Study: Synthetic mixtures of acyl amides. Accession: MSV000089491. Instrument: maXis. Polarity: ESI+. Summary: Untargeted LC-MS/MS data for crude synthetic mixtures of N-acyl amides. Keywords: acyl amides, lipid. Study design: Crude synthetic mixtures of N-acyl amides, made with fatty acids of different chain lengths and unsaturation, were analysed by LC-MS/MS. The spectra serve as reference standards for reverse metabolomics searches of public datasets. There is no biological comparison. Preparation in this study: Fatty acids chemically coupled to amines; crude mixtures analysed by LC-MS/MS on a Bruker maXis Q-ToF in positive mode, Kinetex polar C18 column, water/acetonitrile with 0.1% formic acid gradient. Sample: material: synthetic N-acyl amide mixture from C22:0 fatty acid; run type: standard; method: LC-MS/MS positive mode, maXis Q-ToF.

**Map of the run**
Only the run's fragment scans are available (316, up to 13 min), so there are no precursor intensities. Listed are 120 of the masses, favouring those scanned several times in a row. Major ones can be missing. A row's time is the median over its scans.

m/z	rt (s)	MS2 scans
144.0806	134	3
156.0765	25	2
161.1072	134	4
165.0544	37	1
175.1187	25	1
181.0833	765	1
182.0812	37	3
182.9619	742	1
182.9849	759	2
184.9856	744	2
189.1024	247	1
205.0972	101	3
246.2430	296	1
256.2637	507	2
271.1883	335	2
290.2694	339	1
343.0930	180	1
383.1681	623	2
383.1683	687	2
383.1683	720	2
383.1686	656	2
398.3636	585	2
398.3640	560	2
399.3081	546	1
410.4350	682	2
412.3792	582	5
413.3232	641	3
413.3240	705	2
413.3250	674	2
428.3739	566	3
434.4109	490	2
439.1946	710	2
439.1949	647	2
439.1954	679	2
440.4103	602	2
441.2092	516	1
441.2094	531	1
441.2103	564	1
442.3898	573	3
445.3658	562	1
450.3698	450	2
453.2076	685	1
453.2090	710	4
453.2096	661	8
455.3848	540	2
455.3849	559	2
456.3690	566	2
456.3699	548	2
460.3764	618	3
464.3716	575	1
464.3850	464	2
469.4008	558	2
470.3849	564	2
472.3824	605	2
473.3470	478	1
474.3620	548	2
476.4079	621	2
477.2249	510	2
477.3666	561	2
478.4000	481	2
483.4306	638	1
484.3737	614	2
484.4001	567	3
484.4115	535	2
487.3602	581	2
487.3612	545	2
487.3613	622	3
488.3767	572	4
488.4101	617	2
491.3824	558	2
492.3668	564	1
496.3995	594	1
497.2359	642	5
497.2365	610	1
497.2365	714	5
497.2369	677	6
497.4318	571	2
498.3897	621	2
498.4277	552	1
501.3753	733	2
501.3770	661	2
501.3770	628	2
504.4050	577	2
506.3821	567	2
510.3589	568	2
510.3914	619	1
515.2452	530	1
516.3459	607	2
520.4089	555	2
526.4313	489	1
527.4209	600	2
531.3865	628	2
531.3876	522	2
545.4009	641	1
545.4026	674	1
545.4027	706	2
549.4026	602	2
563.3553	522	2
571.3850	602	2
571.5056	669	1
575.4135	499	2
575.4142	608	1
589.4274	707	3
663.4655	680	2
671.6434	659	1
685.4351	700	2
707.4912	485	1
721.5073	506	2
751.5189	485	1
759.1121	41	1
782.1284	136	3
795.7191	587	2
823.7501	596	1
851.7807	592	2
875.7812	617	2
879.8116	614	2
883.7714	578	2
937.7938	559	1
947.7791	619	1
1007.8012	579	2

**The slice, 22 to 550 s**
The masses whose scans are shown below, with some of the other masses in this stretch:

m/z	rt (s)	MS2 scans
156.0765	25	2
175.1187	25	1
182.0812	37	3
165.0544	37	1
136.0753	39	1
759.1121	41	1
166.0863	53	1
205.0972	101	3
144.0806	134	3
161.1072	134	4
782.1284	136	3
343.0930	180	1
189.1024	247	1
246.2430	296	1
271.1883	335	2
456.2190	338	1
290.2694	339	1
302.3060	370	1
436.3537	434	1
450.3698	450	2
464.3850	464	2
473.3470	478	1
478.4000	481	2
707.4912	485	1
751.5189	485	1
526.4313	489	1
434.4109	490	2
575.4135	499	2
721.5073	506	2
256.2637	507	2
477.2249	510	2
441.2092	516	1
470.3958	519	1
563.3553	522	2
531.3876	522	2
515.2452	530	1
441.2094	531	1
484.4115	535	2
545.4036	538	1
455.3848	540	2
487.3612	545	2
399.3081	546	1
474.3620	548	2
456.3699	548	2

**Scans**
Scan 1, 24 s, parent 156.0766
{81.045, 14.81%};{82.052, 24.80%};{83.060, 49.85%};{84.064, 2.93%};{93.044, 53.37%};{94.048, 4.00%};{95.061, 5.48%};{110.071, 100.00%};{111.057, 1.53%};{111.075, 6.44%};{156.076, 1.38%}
Neutral formula C6H9N3O2 ([M+H]+); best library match histidine, SMILES NC(Cc1cnc[nH]1)C(=O)O. Class: Organic acids and derivatives / Carboxylic acids and derivatives.
Peaks:
  m/z 156.076 C6H10N3O2+ (precursor)
  m/z 110.071 C5H8N3+ histidine immonium
  m/z 95.061 C5H7N2+ loss of CH3NO2
  m/z 93.044 C5H5N2+ loss of CH5NO2
  m/z 83.060 C4H7N2+ (piece *Cc1cnc[nH]1)
  m/z 81.045 C4H5N2+ (piece *Cc1cnc[nH]1)

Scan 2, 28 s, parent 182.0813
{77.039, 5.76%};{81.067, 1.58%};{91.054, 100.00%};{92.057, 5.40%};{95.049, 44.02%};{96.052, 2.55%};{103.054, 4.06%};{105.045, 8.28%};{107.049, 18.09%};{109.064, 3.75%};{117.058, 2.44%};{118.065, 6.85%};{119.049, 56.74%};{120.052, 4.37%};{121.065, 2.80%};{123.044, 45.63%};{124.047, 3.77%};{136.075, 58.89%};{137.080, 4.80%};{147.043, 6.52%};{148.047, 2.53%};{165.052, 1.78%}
C9H11NO3, seen as [M+H]+. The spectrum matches Tyrosine, NC(Cc1ccc(O)cc1)C(=O)O (MSI level 2).
Peaks:
  m/z 147.043 C9H7O2+ loss of H2O + NH3
  m/z 136.075 C8H10NO+ tyrosine immonium
  m/z 121.065 C8H9O+ loss of CH3NO2
  m/z 119.049 C8H7O+ loss of CH5NO2
  m/z 118.065 C8H8N+ loss of CH2O2 + H2O
  m/z 109.064 C7H9O+ (piece *Cc1ccc(O)cc1)
  m/z 107.049 C7H7O+ hydroxybenzyl
  m/z 103.054 C8H7+ loss of CH5NO3
  m/z 95.049 C6H7O+ (piece *c1ccc(O)cc1)
  m/z 91.054 C7H7+ benzyl/tropylium
  m/z 77.039 C6H5+ phenyl

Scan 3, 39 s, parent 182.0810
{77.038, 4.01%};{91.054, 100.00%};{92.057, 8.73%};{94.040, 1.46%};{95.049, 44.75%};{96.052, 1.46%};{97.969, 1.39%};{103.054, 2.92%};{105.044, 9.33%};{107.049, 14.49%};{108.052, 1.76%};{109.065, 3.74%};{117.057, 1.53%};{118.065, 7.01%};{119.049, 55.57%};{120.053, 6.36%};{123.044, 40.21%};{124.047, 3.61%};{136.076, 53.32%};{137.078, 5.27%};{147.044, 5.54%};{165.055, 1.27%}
Tyrosine, C9H11NO3, [M+H]+, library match (level 2). SMILES NC(Cc1ccc(O)cc1)C(=O)O.
Peaks:
  m/z 165.055 C9H9O3+ loss of NH3
  m/z 147.044 C9H7O2+ loss of H2O + NH3
  m/z 136.076 C8H10NO+ tyrosine immonium
  m/z 119.049 C8H7O+ loss of CH5NO2
  m/z 118.065 C8H8N+ loss of CH2O2 + H2O
  m/z 109.065 C7H9O+ (piece *Cc1ccc(O)cc1)
  m/z 107.049 C7H7O+ hydroxybenzyl
  m/z 103.054 C8H7+ loss of CH5NO3
  m/z 95.049 C6H7O+ (piece *c1ccc(O)cc1)
  m/z 91.054 C7H7+ benzyl/tropylium
  m/z 77.038 C6H5+ phenyl

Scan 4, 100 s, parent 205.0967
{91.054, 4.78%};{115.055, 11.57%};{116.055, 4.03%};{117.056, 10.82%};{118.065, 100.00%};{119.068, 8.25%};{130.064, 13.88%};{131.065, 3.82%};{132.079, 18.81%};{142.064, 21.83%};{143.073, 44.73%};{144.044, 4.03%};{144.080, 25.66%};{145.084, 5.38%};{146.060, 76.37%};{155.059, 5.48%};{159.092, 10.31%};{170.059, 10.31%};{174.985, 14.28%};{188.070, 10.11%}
Level 2: Tryptophan | C11H12N2O2 | [M+H]+ | NC(Cc1c[nH]c2ccccc12)C(=O)O.
Peaks:
  m/z 188.070 C11H10NO2+ loss of NH3
  m/z 146.060 C9H8NO+ loss of C2H5NO
  m/z 144.080 C10H10N+ loss of CH3NO2
  m/z 143.073 C10H9N+•
  m/z 130.064 C9H8N+ indolylmethyl (quinolinium)
  m/z 118.065 C8H8N+ (piece *c1c[nH]c2ccccc12)
  m/z 117.056 C8H7N+•
  m/z 115.055 C9H7+ loss of C2H6N2O2
  m/z 91.054 C7H7+ loss of C4H6N2O2

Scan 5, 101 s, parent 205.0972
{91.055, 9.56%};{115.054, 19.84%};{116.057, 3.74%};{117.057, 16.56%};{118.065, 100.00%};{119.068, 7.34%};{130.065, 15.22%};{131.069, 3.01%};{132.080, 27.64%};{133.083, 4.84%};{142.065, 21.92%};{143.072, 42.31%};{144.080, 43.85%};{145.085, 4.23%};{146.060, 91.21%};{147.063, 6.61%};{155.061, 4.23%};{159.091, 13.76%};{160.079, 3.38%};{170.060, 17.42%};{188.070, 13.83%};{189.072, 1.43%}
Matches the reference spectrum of Tryptophan. Formula C11H12N2O2, ion [M+H]+, structure NC(Cc1c[nH]c2ccccc12)C(=O)O. Compound class: Organoheterocyclic compounds > Indoles and derivatives.
Peaks:
  m/z 188.070 C11H10NO2+ loss of NH3
  m/z 170.060 C11H8NO+ loss of H2O + NH3
  m/z 159.091 C10H11N2+ tryptophan immonium
  m/z 146.060 C9H8NO+ loss of C2H5NO
  m/z 144.080 C10H10N+ loss of CH3NO2
  m/z 143.072 C10H9N+•
  m/z 142.065 C10H8N+ loss of CH5NO2
  m/z 132.080 C9H10N+ (piece *Cc1c[nH]c2ccccc12)
  m/z 130.065 C9H8N+ indolylmethyl (quinolinium)
  m/z 118.065 C8H8N+ (piece *c1c[nH]c2ccccc12)
  m/z 117.057 C8H7N+•
  m/z 115.054 C9H7+ loss of C2H6N2O2
  m/z 91.055 C7H7+ loss of C4H6N2O2

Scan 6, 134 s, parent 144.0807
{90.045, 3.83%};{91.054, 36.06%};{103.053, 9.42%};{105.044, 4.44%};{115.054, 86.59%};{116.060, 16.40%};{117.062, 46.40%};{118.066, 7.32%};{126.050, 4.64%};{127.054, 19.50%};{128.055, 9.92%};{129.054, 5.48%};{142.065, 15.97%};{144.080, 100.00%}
Ion formula C10H10N+; adduct and structure open. Class: Indoles and derivatives.
Peaks:
  m/z 144.080 C10H10N+ (precursor)
  m/z 127.054 C10H7+ loss of NH3
  m/z 115.054 C9H7+ loss of CH3N
  m/z 103.053 C8H7+ loss of C2H3N
  m/z 91.054 C7H7+ loss of C3H3N

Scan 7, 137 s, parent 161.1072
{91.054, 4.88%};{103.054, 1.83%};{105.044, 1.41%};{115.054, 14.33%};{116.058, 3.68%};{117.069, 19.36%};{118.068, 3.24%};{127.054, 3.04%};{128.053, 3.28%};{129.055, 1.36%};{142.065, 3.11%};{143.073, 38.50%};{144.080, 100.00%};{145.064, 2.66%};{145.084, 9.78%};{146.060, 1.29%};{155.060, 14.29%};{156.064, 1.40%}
Likely Tryptamine, NCCc1c[nH]c2ccccc12 (C10H12N2, [M+H]+). Class: Indoles and derivatives.
Candidates for C10H12N2 [M+H]+, with the chance of each:
  Tryptamine, NCCc1c[nH]c2ccccc12: 83%
  something else: 17%
Peaks:
  m/z 144.080 C10H10N+ loss of NH3
  m/z 143.073 C10H9N+•
  m/z 115.054 C9H7+ loss of CH6N2
  m/z 91.054 C7H7+ loss of C3H6N2

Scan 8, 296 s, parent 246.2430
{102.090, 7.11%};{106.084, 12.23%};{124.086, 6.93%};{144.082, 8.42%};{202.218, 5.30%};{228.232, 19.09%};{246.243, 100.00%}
Ion formula C14H32NO2+; adduct and structure open. A better scan would help confirm this.

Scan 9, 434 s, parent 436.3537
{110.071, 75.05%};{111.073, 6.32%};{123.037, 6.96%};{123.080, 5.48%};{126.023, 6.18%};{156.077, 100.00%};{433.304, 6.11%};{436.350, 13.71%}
[M+H]+ of C25H45N3O3; a weak lead is His-C19:0, CCCCCCCCCCCCCCCCCCC(=O)NC(Cc1ncc[nH]1)C(=O)O or something close to it. Class: Carboxylic acids and derivatives.
Candidates for C25H45N3O3 [M+H]+, with the chance of each:
  His-C19:0, CCCCCCCCCCCCCCCCCCC(=O)NC(Cc1ncc[nH]1)C(=O)O: 35%
  3-(1H-imidazol-5-yl)-2-(nonadecanoylamino)propanoic acid, CCCCCCCCCCCCCCCCCCC(=O)NC(Cc1cnc[nH]1)C(=O)O (in silico): 6%
  something else: 59%
Peaks:
  m/z 436.350 C25H46N3O3+ (precursor)
  m/z 156.077 C6H10N3O2+
  m/z 123.080 C8H11O+
  m/z 110.071 C5H8N3+

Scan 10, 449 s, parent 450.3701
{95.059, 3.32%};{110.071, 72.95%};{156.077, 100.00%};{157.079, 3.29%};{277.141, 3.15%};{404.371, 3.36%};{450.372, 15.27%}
[M+H]+, C26H47N3O3, CCCCCCCCCCCCCCCCCCCC(=O)NC(Cc1ncc[nH]1)C(=O)O, His-C20:0 [level 2] Branching and double-bond position are not determined by this spectrum.
Peaks:
  m/z 450.372 C26H48N3O3+ (precursor)
  m/z 156.077 C6H10N3O2+
  m/z 110.071 C5H8N3+
  m/z 95.059 C5H7N2+

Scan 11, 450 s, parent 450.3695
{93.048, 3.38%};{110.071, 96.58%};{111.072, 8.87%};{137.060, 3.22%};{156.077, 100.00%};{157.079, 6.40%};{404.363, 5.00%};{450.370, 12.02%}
[M+H]+ of His-C20:0 (C26H47N3O3); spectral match. CCCCCCCCCCCCCCCCCCCC(=O)NC(Cc1ncc[nH]1)C(=O)O Chain, branch and double-bond positions are not determined.
Peaks:
  m/z 450.370 C26H48N3O3+ (precursor)
  m/z 404.363 C25H46N3O+ loss of CH2O2
  m/z 156.077 C6H10N3O2+
  m/z 110.071 C5H8N3+

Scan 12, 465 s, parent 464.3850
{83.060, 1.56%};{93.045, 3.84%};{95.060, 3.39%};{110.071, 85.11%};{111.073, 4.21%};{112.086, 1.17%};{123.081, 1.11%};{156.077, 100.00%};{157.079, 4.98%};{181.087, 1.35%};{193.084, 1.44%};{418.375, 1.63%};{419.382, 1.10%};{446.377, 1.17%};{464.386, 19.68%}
His-C21:0, C27H49N3O3, [M+H]+, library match (level 2). SMILES C(=O)(CCCCCCCCCCCCCCCCCCCC)NC(Cc1ncc[nH]1)C(=O)O Chain, branch and double-bond positions are not determined.
Peaks:
  m/z 464.386 C27H50N3O3+ (precursor)
  m/z 156.077 C6H10N3O2+
  m/z 112.086 C5H10N3+
  m/z 110.071 C5H8N3+
  m/z 95.060 C5H7N2+
  m/z 93.045 C5H5N2+
  m/z 83.060 C4H7N2+

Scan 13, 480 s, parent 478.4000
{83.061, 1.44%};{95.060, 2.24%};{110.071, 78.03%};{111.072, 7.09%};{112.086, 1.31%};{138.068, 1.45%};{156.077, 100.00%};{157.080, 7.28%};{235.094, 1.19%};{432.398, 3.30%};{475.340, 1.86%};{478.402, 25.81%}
C28H51N3O3, [M+H]+, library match (level 2). SMILES CCCCCCCCCCCCCCCCCCCCCC(=O)NC(Cc1ncc[nH]1)C(=O)O Chain isomers are possible.
Peaks:
  m/z 478.402 C28H52N3O3+ (precursor)
  m/z 156.077 C6H10N3O2+
  m/z 112.086 C5H10N3+
  m/z 110.071 C5H8N3+
  m/z 95.060 C5H7N2+
  m/z 83.061 C4H7N2+

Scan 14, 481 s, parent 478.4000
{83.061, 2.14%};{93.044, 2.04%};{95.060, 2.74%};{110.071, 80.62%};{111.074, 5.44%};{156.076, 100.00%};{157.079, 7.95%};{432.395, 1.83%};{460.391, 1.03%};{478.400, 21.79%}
Level 2: C28H51N3O3 | [M+H]+ | CCCCCCCCCCCCCCCCCCCCCC(=O)NC(Cc1ncc[nH]1)C(=O)O The spectrum does not place double bonds or branches.
Peaks:
  m/z 478.400 C28H52N3O3+ (precursor)
  m/z 432.395 C27H50N3O+ loss of CH2O2
  m/z 156.076 C6H10N3O2+
  m/z 110.071 C5H8N3+
  m/z 95.060 C5H7N2+
  m/z 93.044 C5H5N2+
  m/z 83.061 C4H7N2+

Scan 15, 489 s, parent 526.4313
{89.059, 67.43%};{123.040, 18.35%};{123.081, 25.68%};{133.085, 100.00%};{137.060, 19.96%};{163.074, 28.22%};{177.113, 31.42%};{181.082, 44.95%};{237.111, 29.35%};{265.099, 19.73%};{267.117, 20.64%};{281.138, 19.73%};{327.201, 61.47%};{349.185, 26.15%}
Ion formula C27H60NO8+; adduct and structure open. A better scan would help confirm this.

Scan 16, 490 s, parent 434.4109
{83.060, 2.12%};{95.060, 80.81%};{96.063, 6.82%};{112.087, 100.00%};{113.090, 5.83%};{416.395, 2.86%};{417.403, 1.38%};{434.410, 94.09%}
C27H52N3O+; most likely C27H51N3O as [M+H]+. No structure assigned. Class: Fatty Acyls.
Candidates for C27H51N3O [M+H]+, with the chance of each:
  histamine-C22:0, CCCCCCCCCCCCCCCCCCCCCC(=O)NCCc1ncc[nH]1: 14%
  something else: 86%
Peaks:
  m/z 434.410 C27H52N3O+ (precursor)
  m/z 112.087 C5H10N3+
  m/z 95.060 C5H7N2+

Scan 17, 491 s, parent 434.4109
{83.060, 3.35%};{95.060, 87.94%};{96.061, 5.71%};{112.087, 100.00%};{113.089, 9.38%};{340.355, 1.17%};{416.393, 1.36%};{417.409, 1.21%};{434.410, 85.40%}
C27H52N3O+; most likely C27H51N3O as [M+H]+. No structure assigned. Class: Fatty Acyls.
Candidates for C27H51N3O [M+H]+, with the chance of each:
  histamine-C22:0, CCCCCCCCCCCCCCCCCCCCCC(=O)NCCc1ncc[nH]1: 14%
  something else: 86%
Peaks:
  m/z 434.410 C27H52N3O+ (precursor)
  m/z 112.087 C5H10N3+
  m/z 95.060 C5H7N2+

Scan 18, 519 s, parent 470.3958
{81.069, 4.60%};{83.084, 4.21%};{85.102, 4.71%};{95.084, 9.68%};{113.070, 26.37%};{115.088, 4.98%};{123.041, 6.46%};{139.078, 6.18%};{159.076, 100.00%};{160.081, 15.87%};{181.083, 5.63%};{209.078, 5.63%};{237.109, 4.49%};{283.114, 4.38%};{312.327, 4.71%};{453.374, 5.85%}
C26H52N3O4+; most likely C26H51N3O4 as [M+H]+. No structure assigned. Another ion of the same compound would help confirm this.
Peaks:
  m/z 159.076 C6H11N2O3+
  m/z 85.102 C6H13+
  m/z 83.084 C6H11+
  m/z 81.069 C6H9+

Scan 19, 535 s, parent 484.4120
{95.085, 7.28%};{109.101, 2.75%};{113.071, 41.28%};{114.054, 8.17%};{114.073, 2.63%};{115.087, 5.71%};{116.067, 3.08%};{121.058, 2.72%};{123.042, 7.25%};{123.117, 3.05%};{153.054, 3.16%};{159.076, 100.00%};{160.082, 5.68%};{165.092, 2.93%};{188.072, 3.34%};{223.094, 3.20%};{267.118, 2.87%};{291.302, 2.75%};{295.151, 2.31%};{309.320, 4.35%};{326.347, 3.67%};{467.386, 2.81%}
[M+H]+, C27H53N3O4, C(CCCCCCCCC)CCCCCCCCCCC(=O)NC(CCCNC(N)=O)C(=O)O, Citrulline-C21:0 [level 2] Chain, branch and double-bond positions are not determined.
Peaks:
  m/z 159.076 C6H11N2O3+
  m/z 123.117 C9H15+
  m/z 115.087 C5H11N2O+
  m/z 114.054 C5H8NO2+
  m/z 113.071 C5H9N2O+
  m/z 109.101 C8H13+
  m/z 95.085 C7H11+

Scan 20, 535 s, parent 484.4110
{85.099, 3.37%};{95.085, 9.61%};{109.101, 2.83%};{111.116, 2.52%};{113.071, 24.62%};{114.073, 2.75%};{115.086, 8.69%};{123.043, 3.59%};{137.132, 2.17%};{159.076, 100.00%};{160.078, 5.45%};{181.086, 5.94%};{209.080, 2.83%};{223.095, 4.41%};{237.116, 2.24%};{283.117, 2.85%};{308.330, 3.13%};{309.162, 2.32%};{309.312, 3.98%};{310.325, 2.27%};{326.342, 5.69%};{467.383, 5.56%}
[M+H]+ of Citrulline-C21:0 (C27H53N3O4); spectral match. CCCCCCCCCCCCCCCCCCCCC(=O)NC(CCCNC(N)=O)C(=O)O Chain, branch and double-bond positions are not determined.
Peaks:
  m/z 467.383 C27H51N2O4+ loss of NH3
  m/z 326.342 C21H44NO+ loss of C6H10N2O3
  m/z 308.330 C21H42N+ loss of C6H12N2O4
  m/z 159.076 C6H11N2O3+
  m/z 137.132 C10H17+
  m/z 115.086 C5H11N2O+
  m/z 113.071 C5H9N2O+
  m/z 111.116 C8H15+
  m/z 109.101 C8H13+
  m/z 95.085 C7H11+

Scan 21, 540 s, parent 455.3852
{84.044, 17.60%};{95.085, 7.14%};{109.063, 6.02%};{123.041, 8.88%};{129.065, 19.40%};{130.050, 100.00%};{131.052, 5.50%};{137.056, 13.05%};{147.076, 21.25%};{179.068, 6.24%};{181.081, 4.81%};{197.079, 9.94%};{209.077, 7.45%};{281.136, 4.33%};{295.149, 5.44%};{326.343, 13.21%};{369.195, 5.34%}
C26H51N2O4+; most likely C26H50N2O4 as [M+H]+. No structure assigned. Class: Carboxylic acids and derivatives.
Candidates for C26H50N2O4 [M+H]+, with the chance of each:
  5-amino-2-(henicosanoylamino)-5-oxopentanoic acid, CCCCCCCCCCCCCCCCCCCCC(=O)NC(CCC(N)=O)C(=O)O (in silico): 11%
  something else: 89%
Peaks:
  m/z 147.076 C5H11N2O3+
  m/z 137.056 C3H9N2O4+
  m/z 130.050 C5H8NO3+
  m/z 129.065 C5H9N2O2+
  m/z 95.085 C7H11+
  m/z 84.044 C4H6NO+

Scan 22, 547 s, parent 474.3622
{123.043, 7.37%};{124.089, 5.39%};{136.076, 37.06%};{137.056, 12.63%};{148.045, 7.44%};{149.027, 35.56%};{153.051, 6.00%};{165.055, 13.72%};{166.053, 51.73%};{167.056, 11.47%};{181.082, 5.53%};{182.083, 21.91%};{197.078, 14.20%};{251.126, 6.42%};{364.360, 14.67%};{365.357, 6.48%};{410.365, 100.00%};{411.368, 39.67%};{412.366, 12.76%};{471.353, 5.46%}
Best ion formula, uncertain: C26H52NO4S+. Another ion of the same compound would help confirm this.
Peaks:
  m/z 182.083 C6H16NO3S+
  m/z 166.053 C5H12NO3S+
  m/z 165.055 C9H9O3+
  m/z 149.027 C5H9O3S+
  m/z 136.076 C8H10NO+

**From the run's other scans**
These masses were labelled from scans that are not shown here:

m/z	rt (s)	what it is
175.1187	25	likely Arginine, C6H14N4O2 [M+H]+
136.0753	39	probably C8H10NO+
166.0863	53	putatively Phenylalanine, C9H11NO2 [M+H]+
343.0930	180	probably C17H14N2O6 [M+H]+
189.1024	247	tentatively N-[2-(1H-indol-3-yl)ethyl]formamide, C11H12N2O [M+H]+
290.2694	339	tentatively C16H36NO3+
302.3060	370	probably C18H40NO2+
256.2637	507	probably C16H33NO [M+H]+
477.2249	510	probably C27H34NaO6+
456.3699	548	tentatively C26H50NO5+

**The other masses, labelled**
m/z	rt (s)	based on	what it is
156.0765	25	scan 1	putatively histidine, C6H9N3O2 [M+H]+
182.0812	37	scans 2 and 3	putatively Tyrosine, C9H11NO3 [M+H]+
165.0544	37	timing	probably [M+H-NH3]+ of the molecule that gives 182.0812 (putatively Tyrosine)
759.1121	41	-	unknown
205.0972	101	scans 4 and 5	putatively Tryptophan, C11H12N2O2 [M+H]+
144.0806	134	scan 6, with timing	probably [M+H-NH3]+ of the molecule that gives 161.1072 (likely Tryptamine)
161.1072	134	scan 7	likely Tryptamine, C10H12N2 [M+H]+
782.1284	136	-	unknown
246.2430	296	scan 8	probably C14H32NO2+
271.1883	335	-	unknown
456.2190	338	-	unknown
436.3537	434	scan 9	tentatively His-C19:0 or an isomer, C25H45N3O3 [M+H]+
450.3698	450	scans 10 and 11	putatively His-C20:0 or an isomer, C26H47N3O3 [M+H]+
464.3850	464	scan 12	putatively His-C21:0 or an isomer, C27H49N3O3 [M+H]+
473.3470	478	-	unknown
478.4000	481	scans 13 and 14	putatively CCCCCCCCCCCCCCCCCCCCCC(=O)NC(Cc1ncc[nH]1)C(=O)O or an isomer, C28H51N3O3 [M+H]+
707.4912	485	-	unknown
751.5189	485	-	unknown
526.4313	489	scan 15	probably C27H60NO8+
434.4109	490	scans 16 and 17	probably C27H51N3O [M+H]+
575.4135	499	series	probably a PEG-type polymer or detergent, one of a series 44.026 Da apart in neutral mass
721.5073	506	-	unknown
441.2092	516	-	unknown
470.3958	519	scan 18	probably C26H51N3O4 [M+H]+
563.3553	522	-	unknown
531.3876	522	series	probably a PEG-type polymer or detergent, one of a series 44.026 Da apart in neutral mass
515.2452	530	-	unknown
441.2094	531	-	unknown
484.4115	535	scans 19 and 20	putatively Citrulline-C21:0 or an isomer, C27H53N3O4 [M+H]+
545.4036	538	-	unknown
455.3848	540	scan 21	probably C26H50N2O4 [M+H]+
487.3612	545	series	probably a PEG-type polymer or detergent, one of a series 44.026 Da apart in neutral mass
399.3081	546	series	probably a PEG-type polymer or detergent, one of a series 44.026 Da apart in neutral mass
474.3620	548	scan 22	tentatively C26H52NO4S+

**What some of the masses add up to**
- At 37 s, 2 masses probably come from one molecule, putatively Tyrosine (C9H11NO3): 182.0812 [M+H]+ and 165.0544 [M+H-NH3]+.
- At 134 s, 2 masses probably come from one molecule, likely Tryptamine (C10H12N2): 161.1072 [M+H]+ and 144.0806 [M+H-NH3]+.